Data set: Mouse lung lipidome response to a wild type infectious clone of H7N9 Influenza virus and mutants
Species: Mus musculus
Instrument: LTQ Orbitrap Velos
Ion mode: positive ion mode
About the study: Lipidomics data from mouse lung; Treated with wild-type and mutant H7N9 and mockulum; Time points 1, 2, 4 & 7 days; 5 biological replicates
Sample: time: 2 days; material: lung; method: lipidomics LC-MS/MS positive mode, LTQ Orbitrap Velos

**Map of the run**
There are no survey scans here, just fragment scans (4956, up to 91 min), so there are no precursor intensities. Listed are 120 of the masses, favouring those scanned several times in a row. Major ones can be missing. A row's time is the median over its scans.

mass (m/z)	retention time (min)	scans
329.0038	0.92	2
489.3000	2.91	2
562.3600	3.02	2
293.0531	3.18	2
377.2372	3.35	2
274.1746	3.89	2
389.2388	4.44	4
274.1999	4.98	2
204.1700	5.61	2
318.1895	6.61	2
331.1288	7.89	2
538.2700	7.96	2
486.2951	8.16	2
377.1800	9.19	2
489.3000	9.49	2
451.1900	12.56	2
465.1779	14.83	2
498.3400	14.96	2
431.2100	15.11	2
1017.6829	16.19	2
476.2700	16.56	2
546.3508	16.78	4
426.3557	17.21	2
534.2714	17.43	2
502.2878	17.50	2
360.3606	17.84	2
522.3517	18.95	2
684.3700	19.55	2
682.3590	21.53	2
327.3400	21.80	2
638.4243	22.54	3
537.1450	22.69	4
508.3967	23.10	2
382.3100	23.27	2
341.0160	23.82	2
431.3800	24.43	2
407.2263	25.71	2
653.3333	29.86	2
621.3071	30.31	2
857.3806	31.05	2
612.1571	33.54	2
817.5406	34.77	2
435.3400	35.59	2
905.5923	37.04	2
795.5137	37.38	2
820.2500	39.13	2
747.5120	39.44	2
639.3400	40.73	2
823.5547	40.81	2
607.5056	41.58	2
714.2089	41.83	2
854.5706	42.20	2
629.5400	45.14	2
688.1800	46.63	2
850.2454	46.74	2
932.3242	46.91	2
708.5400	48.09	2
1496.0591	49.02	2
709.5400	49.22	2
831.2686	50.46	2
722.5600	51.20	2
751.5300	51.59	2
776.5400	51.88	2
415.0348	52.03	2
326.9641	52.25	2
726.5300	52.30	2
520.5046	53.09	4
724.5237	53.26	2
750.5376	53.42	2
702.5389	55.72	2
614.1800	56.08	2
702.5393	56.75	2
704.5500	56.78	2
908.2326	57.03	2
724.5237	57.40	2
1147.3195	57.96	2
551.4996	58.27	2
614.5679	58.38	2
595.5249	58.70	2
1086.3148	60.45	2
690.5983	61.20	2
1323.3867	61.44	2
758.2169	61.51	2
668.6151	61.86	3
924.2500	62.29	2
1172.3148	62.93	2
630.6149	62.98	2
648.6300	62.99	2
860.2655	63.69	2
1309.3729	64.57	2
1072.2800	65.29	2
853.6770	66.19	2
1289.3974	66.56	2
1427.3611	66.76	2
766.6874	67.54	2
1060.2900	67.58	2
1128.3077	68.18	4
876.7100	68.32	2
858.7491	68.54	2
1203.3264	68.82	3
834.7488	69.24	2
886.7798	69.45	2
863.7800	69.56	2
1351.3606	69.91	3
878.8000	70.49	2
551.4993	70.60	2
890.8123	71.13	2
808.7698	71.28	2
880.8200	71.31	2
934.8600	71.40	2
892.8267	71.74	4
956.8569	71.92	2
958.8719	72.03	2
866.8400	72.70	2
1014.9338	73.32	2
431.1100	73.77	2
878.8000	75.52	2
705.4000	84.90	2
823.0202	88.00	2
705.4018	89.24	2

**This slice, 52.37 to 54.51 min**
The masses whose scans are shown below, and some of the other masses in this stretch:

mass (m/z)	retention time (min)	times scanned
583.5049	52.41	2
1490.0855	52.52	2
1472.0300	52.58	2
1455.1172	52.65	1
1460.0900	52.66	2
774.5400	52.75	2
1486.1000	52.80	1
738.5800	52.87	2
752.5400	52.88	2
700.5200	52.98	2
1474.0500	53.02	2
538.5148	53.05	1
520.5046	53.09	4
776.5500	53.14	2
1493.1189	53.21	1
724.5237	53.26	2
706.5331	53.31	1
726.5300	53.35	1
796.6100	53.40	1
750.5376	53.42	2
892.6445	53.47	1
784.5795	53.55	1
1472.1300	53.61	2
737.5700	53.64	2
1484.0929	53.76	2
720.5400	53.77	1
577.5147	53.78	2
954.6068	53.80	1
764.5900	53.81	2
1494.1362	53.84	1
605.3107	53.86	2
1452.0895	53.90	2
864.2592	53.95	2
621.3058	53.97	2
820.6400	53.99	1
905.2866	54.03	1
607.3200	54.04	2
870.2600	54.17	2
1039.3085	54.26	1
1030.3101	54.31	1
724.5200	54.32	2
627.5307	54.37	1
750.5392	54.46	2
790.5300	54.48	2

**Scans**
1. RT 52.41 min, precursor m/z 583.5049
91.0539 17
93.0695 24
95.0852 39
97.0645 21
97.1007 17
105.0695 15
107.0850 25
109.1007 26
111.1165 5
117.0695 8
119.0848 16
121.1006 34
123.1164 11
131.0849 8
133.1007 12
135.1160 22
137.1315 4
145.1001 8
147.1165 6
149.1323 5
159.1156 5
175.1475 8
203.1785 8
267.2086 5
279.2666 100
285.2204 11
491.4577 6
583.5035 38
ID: Ion formula probably C39H67O3+.
Annotated peaks: 91.0539 C7H7+ | 93.0695 C7H9+ | 95.0852 C7H11+ | 97.0645 C6H9O+ | 97.1007 C7H13+ | 105.0695 C8H9+ | 107.0850 C8H11+ | 109.1007 C8H13+ | 111.1165 C8H15+ | 117.0695 C9H9+ | 119.0848 C9H11+ | 121.1006 C9H13+ | 123.1164 C9H15+ | 131.0849 C10H11+ | 133.1007 C10H13+ | 135.1160 C10H15+ | 137.1315 C10H17+ | 145.1001 C11H13+ | 147.1165 C11H15+ | 149.1323 C11H17+ | 159.1156 C12H15+ | 175.1475 C13H19+ | 203.1785 C15H23+ | 267.2086 C20H27+ | 279.2666 C19H35O+ | 285.2204 C20H29O+ | 491.4577 C36H59+ (loss of C3H8O3) | 583.5035 C39H67O3+ precursor

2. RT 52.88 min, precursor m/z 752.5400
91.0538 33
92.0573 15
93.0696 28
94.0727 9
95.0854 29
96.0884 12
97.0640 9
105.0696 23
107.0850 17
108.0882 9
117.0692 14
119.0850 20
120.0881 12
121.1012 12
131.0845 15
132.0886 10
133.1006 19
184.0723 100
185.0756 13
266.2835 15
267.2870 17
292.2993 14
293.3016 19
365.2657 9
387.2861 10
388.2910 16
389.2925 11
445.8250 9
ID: Small ions: 133.1006 C10H13+, 131.0845 C10H11+, 121.1012 C9H13+, 119.0850 C9H11+, 117.0692 C9H9+, 107.0850 C8H11+, 105.0696 C8H9+, 95.0854 C7H11+, 93.0696 C7H9+, 91.0538 C7H7+. Often a marker: 91.0538 (benzyl or tropylium); isomers are possible. Formula: undetermined. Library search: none.

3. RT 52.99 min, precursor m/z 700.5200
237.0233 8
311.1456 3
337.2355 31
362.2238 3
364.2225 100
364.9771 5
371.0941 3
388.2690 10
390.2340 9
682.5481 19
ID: The ion is C39H75NO7P+. A better scan would help confirm this.
Annotated peaks: 337.2355 C20H33O4+ | 364.2225 C17H35NO5P+

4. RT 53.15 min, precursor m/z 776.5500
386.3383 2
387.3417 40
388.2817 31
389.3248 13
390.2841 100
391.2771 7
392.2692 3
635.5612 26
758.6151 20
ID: Ion formula probably C45H79NO7P+. A better scan would help confirm this.

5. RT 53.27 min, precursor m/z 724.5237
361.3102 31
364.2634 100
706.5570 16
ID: Probably PE 36:3, C41H76NO8P, as [M+H-H2O]+.
Annotated peaks: 361.3102 C24H41O2+ | 364.2634 C25H34NO+

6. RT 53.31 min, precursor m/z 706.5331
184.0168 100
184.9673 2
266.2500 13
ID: Ion formula probably C38H77NO8P+. A better scan would help confirm this.

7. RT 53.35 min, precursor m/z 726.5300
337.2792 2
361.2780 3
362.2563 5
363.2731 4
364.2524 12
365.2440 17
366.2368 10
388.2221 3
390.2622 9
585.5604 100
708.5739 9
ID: Ion formula probably C41H75NO7P+. The selected precursor is its M+2 isotope peak.

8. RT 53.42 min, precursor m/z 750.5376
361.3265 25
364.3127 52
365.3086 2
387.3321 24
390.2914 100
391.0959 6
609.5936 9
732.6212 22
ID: Ion formula probably C43H77NO7P+. A better scan would help confirm this.

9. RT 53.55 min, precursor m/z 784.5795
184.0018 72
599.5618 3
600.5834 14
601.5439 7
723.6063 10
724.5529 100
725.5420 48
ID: Ion formula probably C44H83NO8P+. A better scan would help confirm this.
Annotated peaks: 725.5420 C42H78O7P+ (loss of C2H5NO)

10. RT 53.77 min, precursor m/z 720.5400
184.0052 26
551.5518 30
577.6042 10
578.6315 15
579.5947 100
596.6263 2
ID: Ion formula probably C39H77NO8P+. The selected precursor is its M+2 isotope peak.

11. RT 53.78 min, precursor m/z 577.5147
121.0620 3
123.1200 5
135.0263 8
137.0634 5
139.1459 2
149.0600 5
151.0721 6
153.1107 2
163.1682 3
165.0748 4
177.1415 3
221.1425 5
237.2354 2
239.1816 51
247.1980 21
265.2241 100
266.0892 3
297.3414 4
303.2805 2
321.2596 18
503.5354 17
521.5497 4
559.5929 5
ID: The ion is C37H69O4+. A better scan would help confirm this.

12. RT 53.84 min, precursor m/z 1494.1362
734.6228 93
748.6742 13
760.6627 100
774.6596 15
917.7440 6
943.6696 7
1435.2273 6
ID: Ion formula probably C80H164N2NaO16P2+. Another ion of the same compound would help confirm this. Much of the strong signal is not assigned to this ion.

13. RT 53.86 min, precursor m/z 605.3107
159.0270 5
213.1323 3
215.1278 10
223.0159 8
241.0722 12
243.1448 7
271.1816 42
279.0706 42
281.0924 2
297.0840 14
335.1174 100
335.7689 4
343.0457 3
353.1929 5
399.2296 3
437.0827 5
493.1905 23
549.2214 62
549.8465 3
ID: The ion is C33H51O6P2+. A better scan would help confirm this.

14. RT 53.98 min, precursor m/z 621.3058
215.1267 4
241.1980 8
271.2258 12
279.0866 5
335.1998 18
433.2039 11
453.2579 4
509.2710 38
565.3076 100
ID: The ion is C33H51O7P2+. A better scan would help confirm this.

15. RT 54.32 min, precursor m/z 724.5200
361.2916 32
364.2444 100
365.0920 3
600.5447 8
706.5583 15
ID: Ion formula probably C41H75NO7P+. A better scan would help confirm this.

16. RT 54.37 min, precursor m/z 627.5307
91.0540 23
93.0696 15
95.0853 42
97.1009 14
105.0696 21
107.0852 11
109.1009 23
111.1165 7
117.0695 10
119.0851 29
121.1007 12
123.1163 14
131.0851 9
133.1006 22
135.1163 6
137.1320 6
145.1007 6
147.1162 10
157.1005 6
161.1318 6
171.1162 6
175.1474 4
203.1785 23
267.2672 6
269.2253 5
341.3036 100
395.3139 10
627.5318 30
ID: Ion formula probably C41H71O4+.
Annotated peaks: 91.0540 C7H7+ | 93.0696 C7H9+ | 95.0853 C7H11+ | 97.1009 C7H13+ | 105.0696 C8H9+ | 107.0852 C8H11+ | 109.1009 C8H13+ | 111.1165 C8H15+ | 117.0695 C9H9+ | 119.0851 C9H11+ | 121.1007 C9H13+ | 123.1163 C9H15+ | 131.0851 C10H11+ | 133.1006 C10H13+ | 135.1163 C10H15+ | 137.1320 C10H17+ | 145.1007 C11H13+ | 147.1162 C11H15+ | 157.1005 C12H13+ | 161.1318 C12H17+ | 171.1162 C13H15+ | 175.1474 C13H19+ | 203.1785 C15H23+ | 267.2672 C18H35O+ | 269.2253 C20H29+ | 341.3036 C21H41O3+ | 395.3139 C24H43O4+ | 627.5318 C41H71O4+ precursor

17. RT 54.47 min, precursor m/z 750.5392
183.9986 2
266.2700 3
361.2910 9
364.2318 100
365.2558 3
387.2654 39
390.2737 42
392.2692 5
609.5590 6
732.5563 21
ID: The ion is C43H77NO7P+. A better scan would help confirm this.

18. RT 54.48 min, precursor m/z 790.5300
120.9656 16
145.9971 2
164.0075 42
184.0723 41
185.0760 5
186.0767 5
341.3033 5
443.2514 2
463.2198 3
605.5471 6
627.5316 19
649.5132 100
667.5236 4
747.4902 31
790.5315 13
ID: Ion formula probably C43H78NNaO8P+. A better scan would help confirm this.
Annotated peaks: 164.0075 C2H8NNaO4P+ | 341.3033 C21H41O3+ | 649.5132 C41H70NaO4+ | 747.4902 C41H73NaO8P+ (loss of C2H5N) | 790.5315 C43H78NNaO8P+ precursor

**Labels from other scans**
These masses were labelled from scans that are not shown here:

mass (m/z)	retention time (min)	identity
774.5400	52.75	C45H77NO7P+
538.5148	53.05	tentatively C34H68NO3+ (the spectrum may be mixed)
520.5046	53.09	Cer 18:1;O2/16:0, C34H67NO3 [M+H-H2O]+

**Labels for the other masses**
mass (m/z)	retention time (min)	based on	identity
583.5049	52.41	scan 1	tentatively C39H67O3+
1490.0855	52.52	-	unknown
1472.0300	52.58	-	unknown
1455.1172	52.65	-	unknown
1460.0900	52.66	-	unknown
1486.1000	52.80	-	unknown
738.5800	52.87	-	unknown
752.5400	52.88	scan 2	unknown
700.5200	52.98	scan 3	probably C39H75NO7P+
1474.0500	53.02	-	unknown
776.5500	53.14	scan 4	tentatively C45H79NO7P+
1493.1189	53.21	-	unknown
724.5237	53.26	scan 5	likely PE 36:3, C41H76NO8P [M+H-H2O]+
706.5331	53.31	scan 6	tentatively C38H77NO8P+
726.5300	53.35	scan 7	perhaps an isotope peak of C41H75NO7P+
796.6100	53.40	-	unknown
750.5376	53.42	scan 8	tentatively C43H77NO7P+
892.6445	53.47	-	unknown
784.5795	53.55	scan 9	tentatively C44H83NO8P+
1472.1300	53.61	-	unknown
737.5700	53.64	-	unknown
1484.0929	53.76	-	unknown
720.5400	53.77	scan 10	perhaps an isotope peak of C39H77NO8P+
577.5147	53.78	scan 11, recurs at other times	probably C37H69O4+ (perhaps background, or a peak's tail)
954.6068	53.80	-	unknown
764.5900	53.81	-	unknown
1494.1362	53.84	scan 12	tentatively C80H164N2NaO16P2+ (the spectrum may be mixed)
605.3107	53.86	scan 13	probably C33H51O6P2+
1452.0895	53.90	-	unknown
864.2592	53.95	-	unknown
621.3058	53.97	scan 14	probably C33H51O7P2+
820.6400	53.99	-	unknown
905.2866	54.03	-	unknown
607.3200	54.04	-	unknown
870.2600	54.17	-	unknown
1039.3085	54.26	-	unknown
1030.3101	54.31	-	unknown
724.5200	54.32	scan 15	tentatively C41H75NO7P+
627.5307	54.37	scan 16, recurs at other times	tentatively C41H71O4+ (perhaps background, or a peak's tail)
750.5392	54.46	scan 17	probably C43H77NO7P+
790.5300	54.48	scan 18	tentatively C43H78NNaO8P+